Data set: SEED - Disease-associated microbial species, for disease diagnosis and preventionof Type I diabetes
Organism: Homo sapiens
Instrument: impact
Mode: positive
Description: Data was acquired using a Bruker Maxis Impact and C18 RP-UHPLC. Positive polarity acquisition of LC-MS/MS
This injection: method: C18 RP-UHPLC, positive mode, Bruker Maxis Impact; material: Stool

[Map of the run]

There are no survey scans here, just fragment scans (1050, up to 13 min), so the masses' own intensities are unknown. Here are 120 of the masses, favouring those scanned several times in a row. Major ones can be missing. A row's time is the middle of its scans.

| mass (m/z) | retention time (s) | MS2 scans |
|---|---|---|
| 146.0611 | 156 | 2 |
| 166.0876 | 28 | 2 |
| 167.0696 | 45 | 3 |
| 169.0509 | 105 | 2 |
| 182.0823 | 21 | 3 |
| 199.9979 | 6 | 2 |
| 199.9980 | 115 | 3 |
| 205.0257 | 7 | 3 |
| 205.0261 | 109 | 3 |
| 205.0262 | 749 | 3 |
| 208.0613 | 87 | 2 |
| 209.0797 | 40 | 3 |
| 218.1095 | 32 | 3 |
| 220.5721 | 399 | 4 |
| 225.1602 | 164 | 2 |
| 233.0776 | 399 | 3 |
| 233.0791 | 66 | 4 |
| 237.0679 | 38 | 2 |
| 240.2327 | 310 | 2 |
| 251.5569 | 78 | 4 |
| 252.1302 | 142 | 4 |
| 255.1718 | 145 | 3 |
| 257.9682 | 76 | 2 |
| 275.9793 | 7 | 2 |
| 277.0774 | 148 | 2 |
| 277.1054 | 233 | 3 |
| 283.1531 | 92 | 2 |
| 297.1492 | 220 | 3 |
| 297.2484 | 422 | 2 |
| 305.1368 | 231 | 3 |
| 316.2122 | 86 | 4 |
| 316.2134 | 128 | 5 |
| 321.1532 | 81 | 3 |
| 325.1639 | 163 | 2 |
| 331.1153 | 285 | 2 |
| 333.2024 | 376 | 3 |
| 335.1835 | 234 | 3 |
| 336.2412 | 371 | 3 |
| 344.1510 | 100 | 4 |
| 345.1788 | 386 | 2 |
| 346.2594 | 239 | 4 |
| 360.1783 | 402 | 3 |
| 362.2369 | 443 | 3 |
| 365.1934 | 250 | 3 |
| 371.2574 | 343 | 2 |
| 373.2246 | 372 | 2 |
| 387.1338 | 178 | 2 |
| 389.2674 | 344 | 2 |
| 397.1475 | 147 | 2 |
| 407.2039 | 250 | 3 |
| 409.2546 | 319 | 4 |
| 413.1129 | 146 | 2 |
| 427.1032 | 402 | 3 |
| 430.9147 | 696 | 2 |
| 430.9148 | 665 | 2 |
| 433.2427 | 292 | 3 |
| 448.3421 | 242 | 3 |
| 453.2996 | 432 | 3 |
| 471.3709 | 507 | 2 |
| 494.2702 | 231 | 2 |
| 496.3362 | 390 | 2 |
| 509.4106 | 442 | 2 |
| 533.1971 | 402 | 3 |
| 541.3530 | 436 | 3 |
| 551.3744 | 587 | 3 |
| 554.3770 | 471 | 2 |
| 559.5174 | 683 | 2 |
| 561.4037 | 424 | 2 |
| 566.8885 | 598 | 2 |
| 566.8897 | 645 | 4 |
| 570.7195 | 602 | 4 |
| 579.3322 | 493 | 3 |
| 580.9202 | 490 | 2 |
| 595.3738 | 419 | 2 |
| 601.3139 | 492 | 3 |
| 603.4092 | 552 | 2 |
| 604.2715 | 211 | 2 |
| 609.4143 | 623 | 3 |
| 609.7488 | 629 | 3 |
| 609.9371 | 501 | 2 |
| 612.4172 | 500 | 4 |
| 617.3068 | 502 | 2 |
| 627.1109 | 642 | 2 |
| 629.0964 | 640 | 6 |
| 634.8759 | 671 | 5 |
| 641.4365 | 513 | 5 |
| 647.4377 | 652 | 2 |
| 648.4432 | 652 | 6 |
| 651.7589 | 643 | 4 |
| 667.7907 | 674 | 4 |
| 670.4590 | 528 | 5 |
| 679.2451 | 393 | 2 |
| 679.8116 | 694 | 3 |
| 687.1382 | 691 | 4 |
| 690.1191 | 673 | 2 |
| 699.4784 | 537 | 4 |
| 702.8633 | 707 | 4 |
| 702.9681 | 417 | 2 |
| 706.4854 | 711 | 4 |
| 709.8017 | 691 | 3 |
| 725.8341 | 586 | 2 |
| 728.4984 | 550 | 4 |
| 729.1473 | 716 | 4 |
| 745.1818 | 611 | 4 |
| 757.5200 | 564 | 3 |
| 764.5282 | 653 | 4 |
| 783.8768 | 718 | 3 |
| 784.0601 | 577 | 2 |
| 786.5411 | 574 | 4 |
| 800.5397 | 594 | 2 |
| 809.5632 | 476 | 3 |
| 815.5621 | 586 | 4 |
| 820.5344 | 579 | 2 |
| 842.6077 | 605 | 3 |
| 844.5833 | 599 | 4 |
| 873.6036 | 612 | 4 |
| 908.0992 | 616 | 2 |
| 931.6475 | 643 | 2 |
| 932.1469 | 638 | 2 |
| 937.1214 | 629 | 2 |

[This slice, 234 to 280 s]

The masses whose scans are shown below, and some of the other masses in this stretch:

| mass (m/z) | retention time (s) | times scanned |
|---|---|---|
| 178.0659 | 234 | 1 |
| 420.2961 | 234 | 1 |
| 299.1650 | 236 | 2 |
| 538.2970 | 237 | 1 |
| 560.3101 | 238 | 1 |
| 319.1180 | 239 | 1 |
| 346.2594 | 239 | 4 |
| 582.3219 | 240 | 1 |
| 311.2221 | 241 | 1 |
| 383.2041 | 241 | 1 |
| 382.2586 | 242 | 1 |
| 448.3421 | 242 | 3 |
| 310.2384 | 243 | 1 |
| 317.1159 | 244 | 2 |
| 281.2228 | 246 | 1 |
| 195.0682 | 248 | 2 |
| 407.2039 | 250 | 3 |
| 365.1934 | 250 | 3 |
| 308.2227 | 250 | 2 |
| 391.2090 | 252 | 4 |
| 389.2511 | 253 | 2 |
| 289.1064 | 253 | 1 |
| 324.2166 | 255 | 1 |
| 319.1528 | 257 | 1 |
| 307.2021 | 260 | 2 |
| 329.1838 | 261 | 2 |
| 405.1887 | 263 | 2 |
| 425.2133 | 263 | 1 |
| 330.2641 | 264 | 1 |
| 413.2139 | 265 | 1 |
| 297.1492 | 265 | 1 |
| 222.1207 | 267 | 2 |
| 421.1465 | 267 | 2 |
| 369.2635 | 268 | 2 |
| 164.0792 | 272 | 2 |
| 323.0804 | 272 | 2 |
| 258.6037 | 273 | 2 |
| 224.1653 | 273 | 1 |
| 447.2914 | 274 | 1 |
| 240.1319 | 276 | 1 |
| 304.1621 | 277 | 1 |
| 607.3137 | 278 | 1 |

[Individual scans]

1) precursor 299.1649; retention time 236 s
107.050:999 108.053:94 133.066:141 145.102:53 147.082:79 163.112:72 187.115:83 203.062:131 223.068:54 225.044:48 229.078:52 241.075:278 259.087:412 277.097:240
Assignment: Composition C19H23O3+; not identified further.
Annotated peaks: 107.050 C7H7O+; 133.066 C9H9O+; 145.102 C11H13+; 147.082 C10H11O+; 163.112 C11H15O+

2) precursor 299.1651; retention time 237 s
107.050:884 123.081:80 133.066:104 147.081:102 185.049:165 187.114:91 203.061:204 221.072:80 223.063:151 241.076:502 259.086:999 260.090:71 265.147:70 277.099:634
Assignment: Composition C19H23O3+; not identified further. Some main peaks are unassigned, so the spectrum may be mixed.

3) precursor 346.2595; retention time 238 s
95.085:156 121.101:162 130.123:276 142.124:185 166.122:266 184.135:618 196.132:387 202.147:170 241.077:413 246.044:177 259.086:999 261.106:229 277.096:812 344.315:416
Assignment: Composition C18H36NO5+; not identified further. A better scan would help confirm this.

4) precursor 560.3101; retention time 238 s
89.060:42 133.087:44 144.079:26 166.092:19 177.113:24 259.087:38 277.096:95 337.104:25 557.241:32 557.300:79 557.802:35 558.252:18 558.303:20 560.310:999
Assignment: Ion formula probably C27H46NO11+. A better scan would help confirm this.
Annotated peaks: 89.060 C4H9O2+; 133.087 C6H13O3+; 177.113 C8H17O4+; 560.310 C27H46NO11+ precursor

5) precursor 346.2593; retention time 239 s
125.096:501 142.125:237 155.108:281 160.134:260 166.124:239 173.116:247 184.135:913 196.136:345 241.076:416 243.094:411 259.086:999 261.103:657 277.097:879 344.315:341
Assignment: Composition C18H36NO5+; not identified further. A better scan would help confirm this. Some main peaks are unassigned, so the spectrum may be mixed.

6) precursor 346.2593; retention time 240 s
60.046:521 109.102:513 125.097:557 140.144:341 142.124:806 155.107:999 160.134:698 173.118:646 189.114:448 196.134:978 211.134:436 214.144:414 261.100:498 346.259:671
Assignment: C18H36NO5+; most likely C18H35NO5 as [M+H]+. No structure assigned. A better scan would help confirm this.
Annotated peaks: 109.102 C8H13+; 125.097 C8H13O+; 140.144 C9H18N+; 142.124 C8H16NO+; 155.107 C9H15O2+; 160.134 C8H18NO2+; 173.118 C9H17O3+; 189.114 C9H17O4+; 214.144 C11H20NO3+; 346.259 C18H36NO5+ precursor

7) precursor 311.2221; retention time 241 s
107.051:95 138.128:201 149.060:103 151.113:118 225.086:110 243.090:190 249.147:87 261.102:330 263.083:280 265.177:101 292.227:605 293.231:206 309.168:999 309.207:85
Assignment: Ion formula probably C18H31O4+. A better scan would help confirm this. Some main peaks are unassigned, so the spectrum may be mixed.

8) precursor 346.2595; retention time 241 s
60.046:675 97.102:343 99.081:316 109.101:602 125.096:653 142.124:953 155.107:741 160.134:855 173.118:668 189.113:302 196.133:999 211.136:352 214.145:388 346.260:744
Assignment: C18H36NO5+; most likely C18H35NO5 as [M+H]+. No structure assigned. A better scan would help confirm this.
Annotated peaks: 60.046 C2H6NO+; 97.102 C7H13+; 99.081 C6H11O+; 109.101 C8H13+; 125.096 C8H13O+; 142.124 C8H16NO+; 155.107 C9H15O2+; 160.134 C8H18NO2+; 173.118 C9H17O3+; 189.113 C9H17O4+; 214.145 C11H20NO3+; 346.260 C18H36NO5+ precursor

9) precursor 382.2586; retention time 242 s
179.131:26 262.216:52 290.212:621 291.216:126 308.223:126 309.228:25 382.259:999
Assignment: C21H36NO5+; most likely C21H35NO5 as [M+H]+. No structure assigned.
Annotated peaks: 262.216 C17H28NO+; 290.212 C18H28NO2+; 308.223 C18H30NO3+; 382.259 C21H36NO5+ precursor

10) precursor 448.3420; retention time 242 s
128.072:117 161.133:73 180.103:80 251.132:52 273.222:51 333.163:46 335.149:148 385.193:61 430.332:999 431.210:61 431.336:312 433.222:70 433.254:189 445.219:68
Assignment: Ion formula probably C27H46NO4+.
Annotated peaks: 128.072 C6H10NO2+; 161.133 C12H17+; 180.103 C10H14NO2+; 273.222 C19H29O+; 430.332 C27H44NO3+

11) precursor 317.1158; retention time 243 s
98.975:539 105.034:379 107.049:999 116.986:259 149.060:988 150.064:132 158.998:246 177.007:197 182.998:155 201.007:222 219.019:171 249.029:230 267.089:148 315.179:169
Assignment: C15H22ClO5+; most likely C15H21ClO5 as [M+H]+. No structure assigned.
Candidates for C15H21ClO5 [M+H]+, with the chance of each: 2-[2-[2-(2-chloroethoxy)ethoxy]ethoxy]ethyl benzoate, O=C(OCCOCCOCCOCCCl)c1ccccc1 (in silico) 0.13; something else 0.87
Annotated peaks: 105.034 C7H5O+; 107.049 C7H7O+; 149.060 C9H9O2+; 219.019 C12H8ClO2+

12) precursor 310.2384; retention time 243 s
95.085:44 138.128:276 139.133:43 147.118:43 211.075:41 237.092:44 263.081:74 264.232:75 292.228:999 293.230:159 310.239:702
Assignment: Composition C18H32NO3+; not identified further.
Annotated peaks: 95.085 C7H11+; 138.128 C9H16N+; 147.118 C11H15+; 264.232 C17H30NO+; 292.228 C18H30NO2+; 310.239 C18H32NO3+ precursor

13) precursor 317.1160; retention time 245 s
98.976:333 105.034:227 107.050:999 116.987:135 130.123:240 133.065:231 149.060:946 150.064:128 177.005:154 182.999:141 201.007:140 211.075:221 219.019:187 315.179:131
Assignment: C15H22ClO5+; most likely C15H21ClO5 as [M+H]+. No structure assigned. A better scan would help confirm this.
Candidates for C15H21ClO5 [M+H]+, with the chance of each: 2-[2-[2-(2-chloroethoxy)ethoxy]ethoxy]ethyl benzoate, O=C(OCCOCCOCCOCCCl)c1ccccc1 (in silico) 0.10; something else 0.90
Annotated peaks: 105.034 C7H5O+; 107.050 C7H7O+; 133.065 C9H9O+; 149.060 C9H9O2+; 211.075 C8H16ClO4+; 219.019 C12H8ClO2+

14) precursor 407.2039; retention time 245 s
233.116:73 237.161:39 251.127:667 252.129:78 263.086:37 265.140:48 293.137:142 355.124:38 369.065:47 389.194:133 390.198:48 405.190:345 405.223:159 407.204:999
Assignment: Ion formula probably C20H32NaO7+.
Annotated peaks: 263.086 C12H16NaO5+; 265.140 C13H22NaO4+; 389.194 C20H30NaO6+; 407.204 C20H32NaO7+ precursor

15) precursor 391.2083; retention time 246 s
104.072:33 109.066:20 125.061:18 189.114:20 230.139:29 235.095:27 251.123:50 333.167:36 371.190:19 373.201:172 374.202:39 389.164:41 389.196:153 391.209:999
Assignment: Ion formula probably C20H32NaO6+.
Annotated peaks: 109.066 C7H9O+; 125.061 C7H9O2+; 189.114 C9H17O4+; 251.123 C12H20NaO4+; 373.201 C20H30NaO5+; 391.209 C20H32NaO6+ precursor

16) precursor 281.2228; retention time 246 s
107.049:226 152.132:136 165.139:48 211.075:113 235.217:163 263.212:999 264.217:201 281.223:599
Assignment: C16H29N2O2+; most likely C16H28N2O2 as [M+H]+. No structure assigned.
Annotated peaks: 107.049 C7H7O+; 165.139 C10H17N2+; 235.217 C15H27N2+; 263.212 C16H27N2O+; 281.223 C16H29N2O2+ precursor

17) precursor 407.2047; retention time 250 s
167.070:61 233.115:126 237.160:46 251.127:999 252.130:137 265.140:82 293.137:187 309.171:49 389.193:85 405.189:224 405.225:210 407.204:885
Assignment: Ion formula probably C20H32NaO7+.
Annotated peaks: 265.140 C13H22NaO4+; 389.193 C20H30NaO6+; 407.204 C20H32NaO7+ precursor

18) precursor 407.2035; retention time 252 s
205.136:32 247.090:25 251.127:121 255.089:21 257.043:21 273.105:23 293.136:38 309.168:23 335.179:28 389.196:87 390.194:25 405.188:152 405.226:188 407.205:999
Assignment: Ion formula probably C20H32NaO7+. A better scan would help confirm this.

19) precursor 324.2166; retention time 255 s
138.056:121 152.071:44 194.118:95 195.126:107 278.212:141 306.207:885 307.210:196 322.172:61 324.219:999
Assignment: Ion formula probably C18H30NO4+. A better scan would help confirm this.
Annotated peaks: 138.056 C7H8NO2+; 152.071 C8H10NO2+; 194.118 C11H16NO2+; 278.212 C17H28NO2+; 306.207 C18H28NO3+; 324.219 C18H30NO4+ precursor

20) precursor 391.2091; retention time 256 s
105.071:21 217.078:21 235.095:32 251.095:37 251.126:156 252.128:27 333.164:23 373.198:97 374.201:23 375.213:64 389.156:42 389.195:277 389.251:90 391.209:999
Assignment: Ion formula probably C20H32NaO6+.

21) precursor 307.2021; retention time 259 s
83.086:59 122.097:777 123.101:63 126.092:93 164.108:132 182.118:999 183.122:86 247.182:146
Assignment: Ion formula probably C17H27N2O3+.
Annotated peaks: 83.086 C6H11+; 122.097 C8H12N+; 126.092 C7H12NO+; 164.108 C10H14NO+; 182.118 C10H16NO2+; 247.182 C15H23N2O+

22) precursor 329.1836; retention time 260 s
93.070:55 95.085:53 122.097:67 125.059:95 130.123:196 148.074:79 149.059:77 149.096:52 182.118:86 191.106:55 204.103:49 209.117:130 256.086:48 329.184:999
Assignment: Ion formula probably C17H26N2NaO3+. A better scan would help confirm this.
Annotated peaks: 93.070 C7H9+; 122.097 C8H12N+; 130.123 C7H16NO+; 148.074 C7H11NNaO+; 149.096 C10H13O+; 182.118 C10H16NO2+; 204.103 C12H14NO2+; 329.184 C17H26N2NaO3+ precursor

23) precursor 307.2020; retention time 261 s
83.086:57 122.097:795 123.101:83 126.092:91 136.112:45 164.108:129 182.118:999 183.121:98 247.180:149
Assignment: Ion formula probably C17H27N2O3+.
Annotated peaks: 83.086 C6H11+; 122.097 C8H12N+; 126.092 C7H12NO+; 136.112 C9H14N+; 164.108 C10H14NO+; 182.118 C10H16NO2+; 247.180 C15H23N2O+

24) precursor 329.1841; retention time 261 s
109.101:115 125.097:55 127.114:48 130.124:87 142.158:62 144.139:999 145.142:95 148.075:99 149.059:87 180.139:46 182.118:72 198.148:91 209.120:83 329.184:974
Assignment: Ion formula probably C17H26N2NaO3+. A better scan would help confirm this.
Annotated peaks: 109.101 C8H13+; 125.097 C8H13O+; 127.114 C8H15O+; 130.124 C7H16NO+; 142.158 C9H20N+; 144.139 C8H18NO+; 180.139 C11H18NO+; 182.118 C10H16NO2+; 329.184 C17H26N2NaO3+ precursor

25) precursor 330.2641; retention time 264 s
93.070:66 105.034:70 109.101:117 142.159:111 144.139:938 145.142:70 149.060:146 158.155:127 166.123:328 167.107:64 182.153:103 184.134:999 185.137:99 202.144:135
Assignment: Ion formula probably C18H36NO4+. A better scan would help confirm this.
Annotated peaks: 93.070 C7H9+; 105.034 C7H5O+; 109.101 C8H13+; 142.159 C9H20N+; 144.139 C8H18NO+; 149.060 C9H9O2+; 158.155 C9H20NO+; 166.123 C10H16NO+; 167.107 C10H15O2+; 182.153 C11H20NO+; 184.134 C10H18NO2+; 202.144 C10H20NO3+

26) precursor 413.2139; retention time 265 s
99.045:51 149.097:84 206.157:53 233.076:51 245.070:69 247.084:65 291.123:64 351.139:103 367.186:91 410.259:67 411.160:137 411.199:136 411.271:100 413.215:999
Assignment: Ion formula probably C19H34NaO8+. Another ion of the same compound would help confirm this.

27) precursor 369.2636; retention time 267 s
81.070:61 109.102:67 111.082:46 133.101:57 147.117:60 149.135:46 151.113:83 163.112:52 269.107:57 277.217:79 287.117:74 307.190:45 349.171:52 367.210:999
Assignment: Ion formula probably C21H37O5+. A better scan would help confirm this. Some main peaks are unassigned, so the spectrum may be mixed.

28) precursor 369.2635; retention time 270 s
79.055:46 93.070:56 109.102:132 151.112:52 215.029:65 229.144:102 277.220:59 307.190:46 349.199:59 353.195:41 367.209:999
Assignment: Ion formula probably C21H37O5+. A better scan would help confirm this. Some main peaks are unassigned, so the spectrum may be mixed.

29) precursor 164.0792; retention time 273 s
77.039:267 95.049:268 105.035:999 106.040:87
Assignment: Composition C10H11O2+; not identified further. What was isolated is the M+1 isotope of that ion.

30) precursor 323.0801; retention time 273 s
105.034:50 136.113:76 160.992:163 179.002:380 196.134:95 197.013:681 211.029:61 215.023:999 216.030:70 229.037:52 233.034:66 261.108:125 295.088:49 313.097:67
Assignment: Likely metal adduct ion.

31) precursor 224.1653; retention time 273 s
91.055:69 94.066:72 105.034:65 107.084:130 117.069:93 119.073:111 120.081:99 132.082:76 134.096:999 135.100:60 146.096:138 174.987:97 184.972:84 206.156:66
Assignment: C13H22NO2+; most likely C13H21NO2 as [M+H]+. No structure assigned. A better scan would help confirm this.
Annotated peaks: 91.055 C7H7+; 94.066 C6H8N+; 105.034 C7H5O+; 107.084 C8H11+; 117.069 C9H9+; 120.081 C8H10N+; 134.096 C9H12N+; 146.096 C10H12N+; 206.156 C13H20NO+

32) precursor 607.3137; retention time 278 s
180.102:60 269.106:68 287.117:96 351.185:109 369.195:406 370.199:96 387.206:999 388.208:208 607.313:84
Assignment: Ion formula probably C30H48NaO11+. A better scan would help confirm this.
Annotated peaks: 351.185 C19H27O6+; 369.195 C19H29O7+; 387.206 C19H31O8+; 607.313 C30H48NaO11+ precursor

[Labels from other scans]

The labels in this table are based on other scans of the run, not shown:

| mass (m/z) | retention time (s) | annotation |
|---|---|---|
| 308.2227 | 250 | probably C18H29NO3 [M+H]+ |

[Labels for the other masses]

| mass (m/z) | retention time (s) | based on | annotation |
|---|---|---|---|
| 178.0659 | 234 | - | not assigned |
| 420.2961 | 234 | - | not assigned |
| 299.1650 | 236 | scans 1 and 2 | C19H23O3+ |
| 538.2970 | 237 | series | likely an ethoxylated polymer, in a series with steps of C2H4O |
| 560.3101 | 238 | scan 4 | tentatively C27H46NO11+, in a PEG-type series, so probably a contaminant |
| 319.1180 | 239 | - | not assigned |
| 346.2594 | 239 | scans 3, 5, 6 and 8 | probably C18H35NO5 [M+H]+ |
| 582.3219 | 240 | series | likely an ethoxylated polymer, in a series with steps of C2H4O |
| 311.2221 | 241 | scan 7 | tentatively C18H31O4+ (the spectrum may be mixed) |
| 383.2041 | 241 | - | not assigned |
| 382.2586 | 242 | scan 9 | probably C21H35NO5 [M+H]+ |
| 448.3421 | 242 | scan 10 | tentatively C27H46NO4+ |
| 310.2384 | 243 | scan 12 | C18H32NO3+ |
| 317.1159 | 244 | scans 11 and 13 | probably C15H21ClO5 [M+H]+ |
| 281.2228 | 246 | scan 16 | probably C16H28N2O2 [M+H]+ |
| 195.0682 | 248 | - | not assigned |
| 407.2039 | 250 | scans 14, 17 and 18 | tentatively C20H32NaO7+ |
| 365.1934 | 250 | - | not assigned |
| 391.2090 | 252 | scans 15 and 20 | tentatively C20H32NaO6+ |
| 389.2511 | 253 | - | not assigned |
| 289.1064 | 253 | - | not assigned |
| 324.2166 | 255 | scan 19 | tentatively C18H30NO4+ |
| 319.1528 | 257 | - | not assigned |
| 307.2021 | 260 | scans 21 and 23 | tentatively C17H27N2O3+ |
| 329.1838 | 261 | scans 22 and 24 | tentatively C17H26N2NaO3+ |
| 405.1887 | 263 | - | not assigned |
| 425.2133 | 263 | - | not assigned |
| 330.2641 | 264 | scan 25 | tentatively C18H36NO4+ |
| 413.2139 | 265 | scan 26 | tentatively C19H34NaO8+ |
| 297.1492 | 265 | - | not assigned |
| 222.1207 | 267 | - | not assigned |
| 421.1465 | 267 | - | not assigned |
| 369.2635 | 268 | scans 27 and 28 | tentatively C21H37O5+ (the spectrum may be mixed) |
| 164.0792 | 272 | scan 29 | perhaps an isotope peak of C10H11O2+ |
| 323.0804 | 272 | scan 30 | probably a metal adduct ion |
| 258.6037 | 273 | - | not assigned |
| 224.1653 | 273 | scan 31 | probably C13H21NO2 [M+H]+ |
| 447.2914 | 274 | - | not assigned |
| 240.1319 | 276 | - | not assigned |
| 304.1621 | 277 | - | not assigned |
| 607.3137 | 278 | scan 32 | tentatively C30H48NaO11+ |